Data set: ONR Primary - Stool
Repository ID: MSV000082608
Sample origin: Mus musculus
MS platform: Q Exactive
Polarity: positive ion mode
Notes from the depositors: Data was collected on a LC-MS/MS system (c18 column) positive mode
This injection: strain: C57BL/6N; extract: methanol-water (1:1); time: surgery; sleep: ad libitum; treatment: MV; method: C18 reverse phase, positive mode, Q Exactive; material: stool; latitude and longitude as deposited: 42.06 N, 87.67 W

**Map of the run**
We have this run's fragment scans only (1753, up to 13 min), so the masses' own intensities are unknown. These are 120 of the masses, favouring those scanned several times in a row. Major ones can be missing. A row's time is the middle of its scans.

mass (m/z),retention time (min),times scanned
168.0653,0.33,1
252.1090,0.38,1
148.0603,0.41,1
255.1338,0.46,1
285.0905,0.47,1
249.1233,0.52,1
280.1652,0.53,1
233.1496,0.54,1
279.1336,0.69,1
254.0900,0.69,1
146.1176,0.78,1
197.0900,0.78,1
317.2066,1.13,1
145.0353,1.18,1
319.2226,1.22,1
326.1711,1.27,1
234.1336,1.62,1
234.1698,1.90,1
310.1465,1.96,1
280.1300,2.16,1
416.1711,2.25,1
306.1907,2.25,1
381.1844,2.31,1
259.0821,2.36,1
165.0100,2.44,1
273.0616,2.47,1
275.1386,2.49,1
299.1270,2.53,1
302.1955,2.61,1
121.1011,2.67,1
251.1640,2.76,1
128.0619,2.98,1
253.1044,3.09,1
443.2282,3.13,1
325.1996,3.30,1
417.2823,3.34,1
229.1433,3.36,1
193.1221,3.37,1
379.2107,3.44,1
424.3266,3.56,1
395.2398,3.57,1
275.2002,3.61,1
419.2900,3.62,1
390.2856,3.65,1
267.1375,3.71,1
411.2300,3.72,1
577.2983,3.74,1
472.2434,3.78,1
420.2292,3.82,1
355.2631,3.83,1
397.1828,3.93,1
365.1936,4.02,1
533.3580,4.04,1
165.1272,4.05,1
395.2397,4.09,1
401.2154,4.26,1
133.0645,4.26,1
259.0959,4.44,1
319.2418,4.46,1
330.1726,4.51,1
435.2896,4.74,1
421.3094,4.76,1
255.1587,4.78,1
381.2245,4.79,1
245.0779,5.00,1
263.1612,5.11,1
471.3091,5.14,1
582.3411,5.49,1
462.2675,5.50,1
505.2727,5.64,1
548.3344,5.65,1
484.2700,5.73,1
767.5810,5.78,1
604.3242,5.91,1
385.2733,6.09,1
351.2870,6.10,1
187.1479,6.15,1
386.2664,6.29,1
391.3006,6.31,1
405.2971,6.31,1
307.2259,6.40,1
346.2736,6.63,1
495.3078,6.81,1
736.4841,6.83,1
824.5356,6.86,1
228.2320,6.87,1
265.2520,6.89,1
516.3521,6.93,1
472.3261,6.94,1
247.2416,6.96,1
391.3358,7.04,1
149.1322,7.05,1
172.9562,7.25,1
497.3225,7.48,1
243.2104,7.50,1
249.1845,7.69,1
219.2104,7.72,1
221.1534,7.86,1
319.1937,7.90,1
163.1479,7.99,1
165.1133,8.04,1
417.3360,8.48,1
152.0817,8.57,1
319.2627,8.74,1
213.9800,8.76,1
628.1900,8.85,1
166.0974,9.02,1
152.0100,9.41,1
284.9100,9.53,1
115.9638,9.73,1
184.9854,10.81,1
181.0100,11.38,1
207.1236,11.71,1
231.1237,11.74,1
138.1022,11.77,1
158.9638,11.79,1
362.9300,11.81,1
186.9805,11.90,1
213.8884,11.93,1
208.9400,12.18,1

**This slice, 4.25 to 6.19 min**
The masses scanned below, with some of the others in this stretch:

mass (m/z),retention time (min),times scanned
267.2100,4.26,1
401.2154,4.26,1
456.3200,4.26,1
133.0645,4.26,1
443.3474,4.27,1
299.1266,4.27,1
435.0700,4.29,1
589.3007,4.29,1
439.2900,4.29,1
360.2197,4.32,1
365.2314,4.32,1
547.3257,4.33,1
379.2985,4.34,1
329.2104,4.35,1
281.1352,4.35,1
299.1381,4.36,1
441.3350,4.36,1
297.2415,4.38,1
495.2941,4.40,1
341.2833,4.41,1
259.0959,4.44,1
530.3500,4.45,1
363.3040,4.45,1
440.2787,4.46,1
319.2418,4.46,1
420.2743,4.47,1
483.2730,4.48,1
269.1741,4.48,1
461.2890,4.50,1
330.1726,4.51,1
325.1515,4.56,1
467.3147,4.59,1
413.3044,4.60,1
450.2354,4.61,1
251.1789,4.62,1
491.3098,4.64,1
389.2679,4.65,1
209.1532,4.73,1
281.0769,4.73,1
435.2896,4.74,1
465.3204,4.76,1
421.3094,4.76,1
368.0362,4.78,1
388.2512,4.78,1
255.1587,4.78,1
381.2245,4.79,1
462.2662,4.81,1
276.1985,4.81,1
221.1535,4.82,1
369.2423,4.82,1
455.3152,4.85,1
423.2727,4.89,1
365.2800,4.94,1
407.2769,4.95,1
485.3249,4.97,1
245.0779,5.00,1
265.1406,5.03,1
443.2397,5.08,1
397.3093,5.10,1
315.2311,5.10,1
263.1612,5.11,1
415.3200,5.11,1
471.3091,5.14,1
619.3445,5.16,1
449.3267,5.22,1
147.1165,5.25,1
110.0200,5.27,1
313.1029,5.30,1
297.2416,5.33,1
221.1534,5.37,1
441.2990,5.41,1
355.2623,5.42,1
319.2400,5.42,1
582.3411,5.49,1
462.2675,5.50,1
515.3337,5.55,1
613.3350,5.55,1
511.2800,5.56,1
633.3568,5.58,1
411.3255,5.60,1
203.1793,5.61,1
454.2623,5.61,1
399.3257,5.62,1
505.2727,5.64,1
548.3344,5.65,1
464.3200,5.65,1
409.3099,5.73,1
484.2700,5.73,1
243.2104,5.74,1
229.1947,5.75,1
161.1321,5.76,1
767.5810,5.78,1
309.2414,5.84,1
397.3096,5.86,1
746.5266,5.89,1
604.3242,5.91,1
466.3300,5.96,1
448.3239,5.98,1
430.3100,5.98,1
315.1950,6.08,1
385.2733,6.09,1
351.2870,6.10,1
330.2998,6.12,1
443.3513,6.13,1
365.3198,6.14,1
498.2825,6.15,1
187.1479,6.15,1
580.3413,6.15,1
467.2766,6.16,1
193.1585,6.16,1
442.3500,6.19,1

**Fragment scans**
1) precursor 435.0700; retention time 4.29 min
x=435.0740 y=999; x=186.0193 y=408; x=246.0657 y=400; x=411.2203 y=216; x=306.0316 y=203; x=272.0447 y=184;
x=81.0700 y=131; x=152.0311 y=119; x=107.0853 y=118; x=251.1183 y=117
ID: Small ions: 107.0853 C8H11+, 81.0700 C6H9+.

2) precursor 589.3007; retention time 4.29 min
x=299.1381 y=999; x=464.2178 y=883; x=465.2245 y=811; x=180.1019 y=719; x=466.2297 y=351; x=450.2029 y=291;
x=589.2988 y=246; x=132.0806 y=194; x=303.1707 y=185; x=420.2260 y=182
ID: Ion C33H41N4O6+, likely [M+H]+ of C33H40N4O6; structure open.
Assigned peaks: 132.0806 C9H10N+; 180.1019 C10H14NO2+; 299.1381 C17H19N2O3+; 303.1707 C17H23N2O3+; 420.2260 C25H30N3O3+; 450.2029 C25H28N3O5+; 464.2178 C26H30N3O5+; 465.2245 C26H31N3O5+•; 589.2988 C33H41N4O6+ (precursor)
Ranked candidates for C33H40N4O6 [M+H]+: CCC1=C(C)C(=CC2=NC(=Cc3[nH]c(CC4NC(=O)C(C)=C4CC)c(C)c3CCC(=O)O)C(CCC(=O)O)=C2C)NC1=O (in silico) 0.14; other 0.86

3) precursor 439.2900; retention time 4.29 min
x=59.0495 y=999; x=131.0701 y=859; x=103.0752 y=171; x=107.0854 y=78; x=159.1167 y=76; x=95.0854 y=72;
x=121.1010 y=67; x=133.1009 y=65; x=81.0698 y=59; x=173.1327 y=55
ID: Ion C21H43O9+, likely [M+H]+ of C21H42O9; structure open.
Assigned peaks: 59.0495 C3H7O+; 81.0698 C6H9+; 95.0854 C7H11+; 103.0752 C5H11O2+; 107.0854 C8H11+; 121.1010 C9H13+; 131.0701 C6H11O3+; 133.1009 C10H13+; 159.1167 C12H15+; 173.1327 C13H17+
Ranked candidates for C21H42O9 [M+H]+: CC(O)COC(C)COC(C)COC(C)COC(C)COC(C)COC(C)C(=O)O (in silico) 0.17; CC(O)COC(C)COC(C)COC(C)COC(C)COC(C)COCCC(=O)O 0.08; other 0.75

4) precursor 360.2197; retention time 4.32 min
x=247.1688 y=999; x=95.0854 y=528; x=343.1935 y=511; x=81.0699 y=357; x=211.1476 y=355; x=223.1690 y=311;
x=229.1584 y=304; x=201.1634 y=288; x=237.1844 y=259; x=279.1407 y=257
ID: Tentative composition C18H34NO4S+.
Assigned peaks: 81.0699 C6H9+; 95.0854 C7H11+; 201.1634 C15H21+; 211.1476 C16H19+; 223.1690 C14H23O2+; 229.1584 C16H21O+; 237.1844 C15H25O2+; 247.1688 C16H23O2+; 279.1407 C16H23O2S+; 343.1935 C18H31O4S+

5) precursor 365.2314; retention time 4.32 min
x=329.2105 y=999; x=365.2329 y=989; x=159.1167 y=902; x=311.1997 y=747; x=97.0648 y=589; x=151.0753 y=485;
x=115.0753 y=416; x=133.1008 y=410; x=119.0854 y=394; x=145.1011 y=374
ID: Ion C21H33O5+, likely [M+H]+ of C21H32O5; structure open.
Assigned peaks: 97.0648 C6H9O+; 115.0753 C6H11O2+; 119.0854 C9H11+; 133.1008 C10H13+; 145.1011 C11H13+; 151.0753 C9H11O2+; 159.1167 C12H15+; 311.1997 C21H27O2+; 329.2105 C21H29O3+; 365.2329 C21H33O5+ (precursor)

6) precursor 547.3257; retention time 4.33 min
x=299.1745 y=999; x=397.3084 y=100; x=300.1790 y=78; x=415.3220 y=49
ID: Ion C32H43N4O4+, likely [M+H]+ of C32H42N4O4; structure open. A better scan would help confirm this.
Assigned peaks: 299.1745 C18H23N2O2+

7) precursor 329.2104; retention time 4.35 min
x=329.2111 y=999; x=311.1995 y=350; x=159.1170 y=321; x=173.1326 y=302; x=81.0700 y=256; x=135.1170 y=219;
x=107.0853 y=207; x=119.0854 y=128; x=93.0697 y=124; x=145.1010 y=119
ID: Elutes with scan 5, and the two masses fit one molecule, C21H32O5, as [M+H]+ there and [M+H-2H2O]+ here. That would make the ion C21H29O3+.
Assigned peaks: 81.0700 C6H9+; 93.0697 C7H9+; 107.0853 C8H11+; 119.0854 C9H11+; 135.1170 C10H15+; 145.1010 C11H13+; 159.1170 C12H15+; 173.1326 C13H17+; 311.1995 C21H27O2+; 329.2111 C21H29O3+ (precursor)

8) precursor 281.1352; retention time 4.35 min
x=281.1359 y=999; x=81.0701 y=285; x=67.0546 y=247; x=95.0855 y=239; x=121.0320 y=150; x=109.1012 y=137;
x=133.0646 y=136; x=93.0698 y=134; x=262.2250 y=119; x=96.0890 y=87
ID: Ion formula C13H22NaO5+; adduct and structure open. This ion alone may not settle the call.
Assigned peaks: 67.0546 C5H7+; 81.0701 C6H9+; 93.0698 C7H9+; 95.0855 C7H11+; 109.1012 C8H13+; 133.0646 C9H9O+; 281.1359 C13H22NaO5+ (precursor)

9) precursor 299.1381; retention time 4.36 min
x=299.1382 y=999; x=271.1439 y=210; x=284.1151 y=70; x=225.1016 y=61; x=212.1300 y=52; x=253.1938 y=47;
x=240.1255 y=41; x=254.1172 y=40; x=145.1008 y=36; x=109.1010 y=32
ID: Tentative composition C17H19N2O3+.
Assigned peaks: 109.1010 C8H13+; 145.1008 C11H13+; 212.1300 C14H16N2+•; 225.1016 C14H13N2O+; 240.1255 C15H16N2O+•; 254.1172 C16H16NO2+; 271.1439 C16H19N2O2+; 284.1151 C16H16N2O3+•; 299.1382 C17H19N2O3+ (precursor)

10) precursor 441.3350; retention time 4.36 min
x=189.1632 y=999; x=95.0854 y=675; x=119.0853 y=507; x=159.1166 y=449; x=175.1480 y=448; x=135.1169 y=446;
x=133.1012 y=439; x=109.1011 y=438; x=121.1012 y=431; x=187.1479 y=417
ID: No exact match. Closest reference: 3-Hydroxy-11-ursen-28,13-olide, CC1CCC23CCC4(C)C5(C)CCC6C(C)(C)C(O)CCC6(C)C5C=CC4(OC2=O)C3C1C ([M+H]+ 455.3520), shifted by -14.0157 (-CH2). Formula C29H44O3, [M+H]+. Reads as one CH2 fewer (demethylated form or lower homolog). The scaffold is a hypothesis.
Assigned peaks: 95.0854 C7H11+; 109.1011 C8H13+; 119.0853 C9H11+; 121.1012 C9H13+; 133.1012 C10H13+; 135.1169 C10H15+; 159.1166 C12H15+; 175.1480 C13H19+; 187.1479 C14H19+; 189.1632 C14H21+

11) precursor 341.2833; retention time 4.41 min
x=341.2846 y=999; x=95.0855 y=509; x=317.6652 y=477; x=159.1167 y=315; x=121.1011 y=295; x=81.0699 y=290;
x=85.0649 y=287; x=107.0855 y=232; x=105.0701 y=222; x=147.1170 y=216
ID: Tentative composition C24H37O+. A better scan would help confirm this.
Assigned peaks: 81.0699 C6H9+; 85.0649 C5H9O+; 95.0855 C7H11+; 105.0701 C8H9+; 107.0855 C8H11+; 121.1011 C9H13+; 147.1170 C11H15+; 159.1167 C12H15+; 341.2846 C24H37O+ (precursor)

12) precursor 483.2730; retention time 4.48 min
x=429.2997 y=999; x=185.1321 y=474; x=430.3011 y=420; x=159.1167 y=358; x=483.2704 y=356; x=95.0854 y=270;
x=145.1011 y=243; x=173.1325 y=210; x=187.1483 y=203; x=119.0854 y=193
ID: Ion formula C29H39O6+; adduct and structure open.
Assigned peaks: 95.0854 C7H11+; 119.0854 C9H11+; 145.1011 C11H13+; 159.1167 C12H15+; 173.1325 C13H17+; 185.1321 C14H17+; 187.1483 C14H19+; 483.2704 C29H39O6+ (precursor)

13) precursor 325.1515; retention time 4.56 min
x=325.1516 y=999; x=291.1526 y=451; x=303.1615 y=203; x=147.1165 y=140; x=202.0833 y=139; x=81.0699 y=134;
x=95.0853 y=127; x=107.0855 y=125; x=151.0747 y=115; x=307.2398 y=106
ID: Ion formula C17H22N2NaO3+; adduct and structure open. This ion alone may not settle the call.
Assigned peaks: 81.0699 C6H9+; 95.0853 C7H11+; 107.0855 C8H11+; 147.1165 C11H15+; 151.0747 C9H11O2+; 202.0833 C10H13NNaO2+; 325.1516 C17H22N2NaO3+ (precursor)

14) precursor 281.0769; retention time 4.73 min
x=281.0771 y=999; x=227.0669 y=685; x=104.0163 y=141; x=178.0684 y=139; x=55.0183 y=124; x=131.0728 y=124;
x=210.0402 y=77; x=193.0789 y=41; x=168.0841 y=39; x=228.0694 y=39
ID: Candidate ion formulas, none certain: C13H17N2OS2+ 0.77; C12H13N2O6+ 0.23. The first would be C13H16N2OS2 as [M+H]+. Assuming C13H17N2OS2+: fragments: 227.0669 C10H15N2S2+, 210.0402 C10H12NS2+, 193.0789 C10H13N2S+, 178.0684 C10H12NS+, 168.0841 C9H14NS+, 104.0163 C3H6NOS+, 55.0183 C3H3O+.

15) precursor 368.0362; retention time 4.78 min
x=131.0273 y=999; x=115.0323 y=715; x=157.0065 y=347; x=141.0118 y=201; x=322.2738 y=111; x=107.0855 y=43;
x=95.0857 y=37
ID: Ion C14H14N3O5S2+, likely [M+H]+ of C14H13N3O5S2; structure open.
Assigned peaks: 107.0855 C8H11+; 115.0323 C4H7N2S+; 131.0273 C4H7N2OS+; 141.0118 C5H5N2OS+; 157.0065 C5H5N2O2S+
Ranked candidates for C14H13N3O5S2 [M+H]+: 5'-hydroxymethyl-5'-desmethylmeloxicam, CN1C(C(=O)Nc2ncc(CO)s2)=C(O)c2ccccc2S1(=O)=O 0.19; Cc1cnc(NC(=O)C2C(=O)c3c(O)cccc3S(=O)(=O)N2C)s1 (in silico) 0.03; Cc1cnc(NC(=O)C2=C(O)c3cc(O)ccc3S(=O)(=O)N2C)s1 (in silico) 0.03; CN1C(C(=O)Nc2ncc(CO)s2)C(=O)c2ccccc2S1(=O)=O (in silico) 0.03; other 0.72

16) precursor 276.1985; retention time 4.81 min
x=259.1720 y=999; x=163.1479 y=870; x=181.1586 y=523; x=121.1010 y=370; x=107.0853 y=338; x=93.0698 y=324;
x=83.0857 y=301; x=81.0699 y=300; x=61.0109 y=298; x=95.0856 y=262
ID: Mass differences fit NH3 to 259.1720. Candidate ion formulas, none certain: C14H30NO2S+ 0.89. The first would be C14H29NO2S as [M+H]+. Assuming C14H30NO2S+: fragment formulas: 259.1720 C14H27O2S+, 181.1586 C12H21O+, 163.1479 C12H19+, 121.1010 C9H13+, 107.0853 C8H11+, 95.0856 C7H11+, 93.0698 C7H9+, 83.0857 C6H11+, 81.0699 C6H9+, 61.0109 C2H5S+.

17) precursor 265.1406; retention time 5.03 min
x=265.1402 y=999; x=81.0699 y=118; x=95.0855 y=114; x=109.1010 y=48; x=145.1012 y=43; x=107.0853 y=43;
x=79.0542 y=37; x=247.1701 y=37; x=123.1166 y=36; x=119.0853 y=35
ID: Ion C13H22NaO4+, likely [M+Na]+ of C13H22O4; structure open. A better scan would help confirm this.
Assigned peaks: 79.0542 C6H7+; 81.0699 C6H9+; 95.0855 C7H11+; 107.0853 C8H11+; 109.1010 C8H13+; 119.0853 C9H11+; 123.1166 C9H15+; 145.1012 C11H13+; 265.1402 C13H22NaO4+ (precursor)

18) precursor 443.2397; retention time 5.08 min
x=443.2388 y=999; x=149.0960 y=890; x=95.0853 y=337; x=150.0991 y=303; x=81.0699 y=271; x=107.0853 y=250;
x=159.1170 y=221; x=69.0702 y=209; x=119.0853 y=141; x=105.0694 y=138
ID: Tentative composition C24H36NaO6+. This ion alone may not settle the call.
Assigned peaks: 69.0702 C5H9+; 81.0699 C6H9+; 95.0853 C7H11+; 105.0694 C8H9+; 107.0853 C8H11+; 119.0853 C9H11+; 149.0960 C10H13O+; 159.1170 C12H15+; 443.2388 C24H36NaO6+ (precursor)

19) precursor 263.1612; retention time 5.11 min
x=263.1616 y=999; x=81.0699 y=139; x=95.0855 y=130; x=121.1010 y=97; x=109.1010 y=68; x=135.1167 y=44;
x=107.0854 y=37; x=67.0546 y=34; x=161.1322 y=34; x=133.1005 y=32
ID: Tentative composition C14H24NaO3+.
Assigned peaks: 67.0546 C5H7+; 81.0699 C6H9+; 95.0855 C7H11+; 107.0854 C8H11+; 109.1010 C8H13+; 121.1010 C9H13+; 133.1005 C10H13+; 135.1167 C10H15+; 161.1322 C12H17+; 263.1616 C14H24NaO3+ (precursor)

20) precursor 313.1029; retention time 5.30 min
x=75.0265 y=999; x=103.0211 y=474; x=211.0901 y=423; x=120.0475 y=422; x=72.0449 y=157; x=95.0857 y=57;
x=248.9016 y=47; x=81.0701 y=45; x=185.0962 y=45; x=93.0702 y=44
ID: Small ions: 95.0857 C7H11+, 72.0449 C3H6NO+. Candidate ion formulas, none certain: C14H21N2O2S2+ 0.45.

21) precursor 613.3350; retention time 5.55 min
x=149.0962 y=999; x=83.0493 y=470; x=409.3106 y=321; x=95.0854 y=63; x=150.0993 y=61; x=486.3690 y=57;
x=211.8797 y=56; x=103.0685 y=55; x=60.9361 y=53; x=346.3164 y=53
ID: Small ions: 149.0962 C10H13O+, 95.0854 C7H11+, 83.0493 C5H7O+.

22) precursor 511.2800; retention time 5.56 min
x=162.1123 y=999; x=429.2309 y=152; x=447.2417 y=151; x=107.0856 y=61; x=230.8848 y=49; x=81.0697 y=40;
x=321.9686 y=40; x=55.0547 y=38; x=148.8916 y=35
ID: Candidate ion formulas, none certain: C29H39N2O6+ 0.65. Assuming C29H39N2O6+: peaks explained: 162.1123 C7H16NO3+, 107.0856 C8H11+.

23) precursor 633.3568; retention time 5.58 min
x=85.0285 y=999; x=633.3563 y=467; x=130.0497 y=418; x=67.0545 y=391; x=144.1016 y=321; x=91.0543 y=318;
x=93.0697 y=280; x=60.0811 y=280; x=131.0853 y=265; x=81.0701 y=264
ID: Small ions: 144.1016 C7H14NO2+, 131.0853 C10H11+, 130.0497 C5H8NO3+, 93.0697 C7H9+, 91.0543 C7H7+, 85.0285 C4H5O2+, 81.0701 C6H9+, 67.0545 C5H7+, 60.0811 C3H10N+. Candidate ion formulas, none certain: C34H53N2O7S+ 0.10.

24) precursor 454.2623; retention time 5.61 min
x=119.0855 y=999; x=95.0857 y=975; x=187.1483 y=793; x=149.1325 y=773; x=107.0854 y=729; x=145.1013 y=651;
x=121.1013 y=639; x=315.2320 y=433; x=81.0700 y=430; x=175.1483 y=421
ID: Tentative composition C24H40NO5S+.
Assigned peaks: 81.0700 C6H9+; 95.0857 C7H11+; 107.0854 C8H11+; 119.0855 C9H11+; 121.1013 C9H13+; 145.1013 C11H13+; 149.1325 C11H17+; 175.1483 C13H19+; 187.1483 C14H19+; 315.2320 C21H31O2+

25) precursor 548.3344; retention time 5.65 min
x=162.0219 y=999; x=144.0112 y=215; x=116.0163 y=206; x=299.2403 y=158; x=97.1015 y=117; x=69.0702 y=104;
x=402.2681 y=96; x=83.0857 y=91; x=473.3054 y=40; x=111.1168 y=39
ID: Small ions: 97.1015 C7H13+, 83.0857 C6H11+, 69.0702 C5H9+.

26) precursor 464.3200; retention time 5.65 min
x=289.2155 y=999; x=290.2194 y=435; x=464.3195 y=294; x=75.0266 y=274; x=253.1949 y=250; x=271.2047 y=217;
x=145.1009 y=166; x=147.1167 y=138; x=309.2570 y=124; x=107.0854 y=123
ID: Small ions: 147.1167 C11H15+, 145.1009 C11H13+, 107.0854 C8H11+.

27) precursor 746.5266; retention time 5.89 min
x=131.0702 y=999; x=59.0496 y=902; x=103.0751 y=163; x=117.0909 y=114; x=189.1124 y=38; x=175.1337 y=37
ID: Ion C36H76NO14+, likely [M+NH4]+ of C36H72O14; structure open. Class: Organooxygen compounds.
Assigned peaks: 59.0496 C3H7O+; 103.0751 C5H11O2+; 117.0909 C6H13O2+; 131.0702 C6H11O3+
Ranked candidates for C36H72O14 [M+NH4]+: CC(O)COC(C)COC(C)COC(C)COC(C)COC(C)COC(C)COC(C)COC(C)COC(C)COC(C)COCCC(=O)O 0.16; other 0.84

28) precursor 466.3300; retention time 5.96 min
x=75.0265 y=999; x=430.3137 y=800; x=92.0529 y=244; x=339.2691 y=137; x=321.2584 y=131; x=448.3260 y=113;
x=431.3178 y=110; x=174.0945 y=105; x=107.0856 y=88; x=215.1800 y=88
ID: Small ions: 107.0856 C8H11+.

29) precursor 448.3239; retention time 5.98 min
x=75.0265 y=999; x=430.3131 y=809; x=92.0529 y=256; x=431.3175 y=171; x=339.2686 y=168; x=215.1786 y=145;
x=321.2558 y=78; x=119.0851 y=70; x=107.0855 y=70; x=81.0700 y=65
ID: Tentative composition C27H46NO2S+.
Assigned peaks: 75.0265 C3H7S+; 81.0700 C6H9+; 92.0529 C3H10NS+; 107.0855 C8H11+; 119.0851 C9H11+; 215.1786 C16H23+; 339.2686 C24H35O+; 430.3131 C27H44NOS+
Ranked candidates for C27H47NO3S [M+H-H2O]+: CSCCNC(=O)CCC(C)C1CCC2C3C(O)CC4CC(O)CCC4(C)C3CCC12C 0.41; CSCCNC(=O)CCC(C)C1CCC2C3CCC4CC(O)CCC4(C)C3CC(O)C12C 0.05; other 0.54

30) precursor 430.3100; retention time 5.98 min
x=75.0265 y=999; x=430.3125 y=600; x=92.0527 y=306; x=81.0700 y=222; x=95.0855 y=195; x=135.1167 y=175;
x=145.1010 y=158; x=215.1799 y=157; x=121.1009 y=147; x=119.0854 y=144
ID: Small ions: 145.1010 C11H13+, 135.1167 C10H15+, 121.1009 C9H13+, 119.0854 C9H11+, 95.0855 C7H11+, 81.0700 C6H9+.

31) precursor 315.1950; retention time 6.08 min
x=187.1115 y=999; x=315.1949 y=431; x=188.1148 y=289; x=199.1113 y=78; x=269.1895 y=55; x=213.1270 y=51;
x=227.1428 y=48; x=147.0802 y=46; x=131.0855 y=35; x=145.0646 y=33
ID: [M+H]+ of 1,4a-dimethyl-9-oxo-7-propan-2-yl-3,4,10,10a-tetrahydro-2H-phenanthrene-1-carboxylic acid (C20H26O3); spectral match. CC(C)c1ccc2c(c1)C(=O)CC1C(C)(C(=O)O)CCCC21C.
Assigned peaks: 131.0855 C10H11+; 145.0646 C10H9O+; 147.0802 C10H11O+; 187.1115 C13H15O+; 199.1113 C14H15O+; 213.1270 C15H17O+; 227.1428 C16H19O+; 269.1895 C19H25O+; 315.1949 C20H27O3+ (precursor)

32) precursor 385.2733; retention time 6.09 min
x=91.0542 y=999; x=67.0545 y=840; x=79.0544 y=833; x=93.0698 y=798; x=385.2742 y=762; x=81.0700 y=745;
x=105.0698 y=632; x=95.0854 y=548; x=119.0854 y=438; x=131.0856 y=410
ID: Ion formula C25H37O3+; adduct and structure open.
Assigned peaks: 67.0545 C5H7+; 79.0544 C6H7+; 81.0700 C6H9+; 91.0542 C7H7+; 93.0698 C7H9+; 95.0854 C7H11+; 105.0698 C8H9+; 119.0854 C9H11+; 131.0856 C10H11+; 385.2742 C25H37O3+ (precursor)

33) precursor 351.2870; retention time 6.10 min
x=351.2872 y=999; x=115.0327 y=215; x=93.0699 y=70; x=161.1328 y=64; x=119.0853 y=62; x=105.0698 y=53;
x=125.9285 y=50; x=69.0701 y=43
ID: Tentative composition C22H39O3+. A better scan would help confirm this.
Assigned peaks: 69.0701 C5H9+; 93.0699 C7H9+; 105.0698 C8H9+; 119.0853 C9H11+; 161.1328 C12H17+; 351.2872 C22H39O3+ (precursor)

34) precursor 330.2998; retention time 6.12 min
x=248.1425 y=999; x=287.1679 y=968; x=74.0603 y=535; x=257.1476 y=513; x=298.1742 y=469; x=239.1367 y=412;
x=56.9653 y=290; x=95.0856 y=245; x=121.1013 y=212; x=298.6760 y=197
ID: Tentative composition C19H40NO3+. Much of the strong signal is not assigned to this ion.

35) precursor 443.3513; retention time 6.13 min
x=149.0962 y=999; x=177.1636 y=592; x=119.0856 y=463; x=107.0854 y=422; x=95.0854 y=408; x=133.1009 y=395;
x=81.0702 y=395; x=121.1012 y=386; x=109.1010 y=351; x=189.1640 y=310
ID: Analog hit: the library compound | CC(=CCCC(C)C1CCC2(C)C3=CCC4C(C)(C)C(=O)CCC4(C)C3CCC12C)C(=O)O | [M+H]+ | delta -12.0000 | -C. Likely C29H46O3, observed as [M+H]+. The scaffold is a hypothesis.
Assigned peaks: 81.0702 C6H9+; 95.0854 C7H11+; 107.0854 C8H11+; 109.1010 C8H13+; 119.0856 C9H11+; 121.1012 C9H13+; 133.1009 C10H13+; 149.0962 C10H13O+; 177.1636 C13H21+; 189.1640 C14H21+

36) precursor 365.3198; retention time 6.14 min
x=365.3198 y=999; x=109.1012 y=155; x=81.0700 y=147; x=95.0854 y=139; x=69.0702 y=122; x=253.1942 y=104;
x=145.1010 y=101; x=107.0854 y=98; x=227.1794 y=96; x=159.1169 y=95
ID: Ion formula C27H41+; adduct and structure open. Class: Steroids and steroid derivatives.
Assigned peaks: 69.0702 C5H9+; 81.0700 C6H9+; 95.0854 C7H11+; 107.0854 C8H11+; 109.1012 C8H13+; 145.1010 C11H13+; 159.1169 C12H15+; 227.1794 C17H23+; 253.1942 C19H25+; 365.3198 C27H41+ (precursor)

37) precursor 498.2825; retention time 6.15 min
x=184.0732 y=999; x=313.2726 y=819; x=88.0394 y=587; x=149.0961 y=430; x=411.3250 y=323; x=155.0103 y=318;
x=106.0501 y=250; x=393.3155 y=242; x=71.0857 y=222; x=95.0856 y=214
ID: A weak lead: LPS 16:0, C22H44NO9P, [M+H]+.
Assigned peaks: 71.0857 C5H11+; 88.0394 C3H6NO2+; 95.0856 C7H11+; 106.0501 C3H8NO3+; 149.0961 C10H13O+; 155.0103 C3H8O5P+; 184.0732 C5H15NO4P+; 313.2726 C19H37O3+

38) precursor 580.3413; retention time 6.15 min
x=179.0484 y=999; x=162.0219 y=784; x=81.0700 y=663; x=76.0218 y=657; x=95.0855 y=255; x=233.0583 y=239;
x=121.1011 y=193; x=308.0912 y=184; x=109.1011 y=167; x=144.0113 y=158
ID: Tentative composition C30H50N3O6S+. Class: Carboxylic acids and derivatives.
Assigned peaks: 76.0218 C2H6NS+; 81.0700 C6H9+; 95.0855 C7H11+; 109.1011 C8H13+; 121.1011 C9H13+; 144.0113 C5H6NO2S+; 162.0219 C5H8NO3S+; 233.0583 C8H13N2O4S+

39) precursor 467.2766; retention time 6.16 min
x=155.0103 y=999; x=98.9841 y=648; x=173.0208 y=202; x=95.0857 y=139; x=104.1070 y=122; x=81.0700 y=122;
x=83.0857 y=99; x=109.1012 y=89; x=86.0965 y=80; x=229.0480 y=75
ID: Ion formula C22H44O8P+; adduct and structure open. Class: Glycerophospholipids.
Assigned peaks: 81.0700 C6H9+; 83.0857 C6H11+; 95.0857 C7H11+; 98.9841 H4O4P+; 109.1012 C8H13+; 155.0103 C3H8O5P+; 173.0208 C3H10O6P+

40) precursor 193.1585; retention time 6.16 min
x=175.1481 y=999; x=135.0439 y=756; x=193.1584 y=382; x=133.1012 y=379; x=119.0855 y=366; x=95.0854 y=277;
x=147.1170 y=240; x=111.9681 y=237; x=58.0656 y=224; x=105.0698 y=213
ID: Ion C13H21O+, likely [M+H]+ of C13H20O; structure open.
Assigned peaks: 95.0854 C7H11+; 105.0698 C8H9+; 119.0855 C9H11+; 133.1012 C10H13+; 147.1170 C11H15+; 175.1481 C13H19+; 193.1584 C13H21O+ (precursor)

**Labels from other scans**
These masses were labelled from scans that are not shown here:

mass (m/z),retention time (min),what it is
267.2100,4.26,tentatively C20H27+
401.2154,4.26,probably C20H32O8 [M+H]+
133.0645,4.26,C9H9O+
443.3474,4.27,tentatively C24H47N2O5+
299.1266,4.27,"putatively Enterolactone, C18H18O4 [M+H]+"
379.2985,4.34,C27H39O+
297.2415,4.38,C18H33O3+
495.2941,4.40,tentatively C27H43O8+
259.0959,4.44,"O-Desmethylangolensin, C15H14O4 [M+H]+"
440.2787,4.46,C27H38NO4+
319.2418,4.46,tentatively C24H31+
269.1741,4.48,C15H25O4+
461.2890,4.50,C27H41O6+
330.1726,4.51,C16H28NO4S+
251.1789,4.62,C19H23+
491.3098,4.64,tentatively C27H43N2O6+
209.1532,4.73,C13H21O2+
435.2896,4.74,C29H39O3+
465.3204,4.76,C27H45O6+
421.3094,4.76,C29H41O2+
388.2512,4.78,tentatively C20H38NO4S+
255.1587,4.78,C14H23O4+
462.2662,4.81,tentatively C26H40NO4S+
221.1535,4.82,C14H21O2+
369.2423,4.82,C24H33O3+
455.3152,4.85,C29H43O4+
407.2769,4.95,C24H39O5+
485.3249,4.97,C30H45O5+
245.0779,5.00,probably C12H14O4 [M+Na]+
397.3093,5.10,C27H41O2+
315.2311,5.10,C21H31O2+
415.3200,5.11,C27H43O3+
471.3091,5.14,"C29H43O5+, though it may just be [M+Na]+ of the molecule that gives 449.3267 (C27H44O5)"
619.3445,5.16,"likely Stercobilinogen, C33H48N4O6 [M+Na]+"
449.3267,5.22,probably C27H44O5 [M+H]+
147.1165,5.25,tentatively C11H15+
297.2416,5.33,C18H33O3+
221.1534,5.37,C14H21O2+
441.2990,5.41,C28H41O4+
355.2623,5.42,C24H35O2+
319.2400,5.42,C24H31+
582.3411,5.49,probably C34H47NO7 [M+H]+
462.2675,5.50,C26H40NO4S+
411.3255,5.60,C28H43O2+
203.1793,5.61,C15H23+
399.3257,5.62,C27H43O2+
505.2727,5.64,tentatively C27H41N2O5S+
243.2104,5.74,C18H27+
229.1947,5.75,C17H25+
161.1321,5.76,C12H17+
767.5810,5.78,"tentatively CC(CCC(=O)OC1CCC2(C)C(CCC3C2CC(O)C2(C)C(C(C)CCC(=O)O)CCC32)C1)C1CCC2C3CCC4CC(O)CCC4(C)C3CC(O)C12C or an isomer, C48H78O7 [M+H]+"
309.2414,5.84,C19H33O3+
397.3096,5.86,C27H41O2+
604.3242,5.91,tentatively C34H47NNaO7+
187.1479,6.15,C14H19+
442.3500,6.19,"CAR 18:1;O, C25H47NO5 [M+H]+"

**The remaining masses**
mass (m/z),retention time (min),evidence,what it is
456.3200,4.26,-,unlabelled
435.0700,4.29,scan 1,unlabelled
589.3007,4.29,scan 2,probably C33H40N4O6 [M+H]+
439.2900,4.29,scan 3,probably C21H42O9 [M+H]+
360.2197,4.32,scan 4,tentatively C18H34NO4S+
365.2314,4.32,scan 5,probably C21H32O5 [M+H]+
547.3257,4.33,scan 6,probably C32H42N4O4 [M+H]+
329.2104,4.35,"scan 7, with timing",probably [M+H-2H2O]+ of the molecule that gives 365.2314 (C21H32O5)
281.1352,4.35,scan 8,probably C13H22NaO5+
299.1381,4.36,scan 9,tentatively C17H19N2O3+
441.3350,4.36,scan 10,probably C29H44O3 [M+H]+
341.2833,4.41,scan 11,tentatively C24H37O+
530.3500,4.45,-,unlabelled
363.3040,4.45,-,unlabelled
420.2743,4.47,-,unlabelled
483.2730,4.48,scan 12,C29H39O6+
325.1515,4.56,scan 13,probably C17H22N2NaO3+
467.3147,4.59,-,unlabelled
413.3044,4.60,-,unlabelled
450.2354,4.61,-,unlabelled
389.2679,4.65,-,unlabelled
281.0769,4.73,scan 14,unlabelled
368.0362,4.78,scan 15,probably C14H13N3O5S2 [M+H]+
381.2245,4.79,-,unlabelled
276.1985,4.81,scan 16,unlabelled
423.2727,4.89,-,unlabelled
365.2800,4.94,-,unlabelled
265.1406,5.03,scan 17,probably C13H22O4 [M+Na]+
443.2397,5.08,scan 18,tentatively C24H36NaO6+
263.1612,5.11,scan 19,tentatively C14H24NaO3+
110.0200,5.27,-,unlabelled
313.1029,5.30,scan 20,unlabelled
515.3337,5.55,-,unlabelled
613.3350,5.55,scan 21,unlabelled
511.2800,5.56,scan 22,unlabelled
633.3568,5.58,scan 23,unlabelled
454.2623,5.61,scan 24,tentatively C24H40NO5S+
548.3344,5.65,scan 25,unlabelled
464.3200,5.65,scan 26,unlabelled
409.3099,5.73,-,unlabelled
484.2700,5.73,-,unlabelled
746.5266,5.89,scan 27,probably C36H72O14 [M+NH4]+
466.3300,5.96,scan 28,unlabelled
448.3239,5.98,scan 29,tentatively C27H46NO2S+
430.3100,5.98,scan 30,unlabelled
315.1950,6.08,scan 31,"putatively 1,4a-dimethyl-9-oxo-7-propan-2-yl-3,4,10,10a-tetrahydro-2H-phenanthrene-1-carboxylic acid, C20H26O3 [M+H]+"
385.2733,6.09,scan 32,C25H37O3+
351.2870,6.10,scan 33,tentatively C22H39O3+
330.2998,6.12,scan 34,tentatively C19H40NO3+ (the spectrum may be mixed)
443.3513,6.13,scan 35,probably C29H46O3 [M+H]+
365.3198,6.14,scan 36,C27H41+
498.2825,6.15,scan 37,"tentatively LPS 16:0, C22H44NO9P [M+H]+"
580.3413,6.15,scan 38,tentatively C30H50N3O6S+
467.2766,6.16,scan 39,C22H44O8P+
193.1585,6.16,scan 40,probably C13H20O [M+H]+

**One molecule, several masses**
- At 4.32 min, 2 masses probably come from one molecule, C21H32O5: 365.2314 [M+H]+ and 329.2104 [M+H-2H2O]+.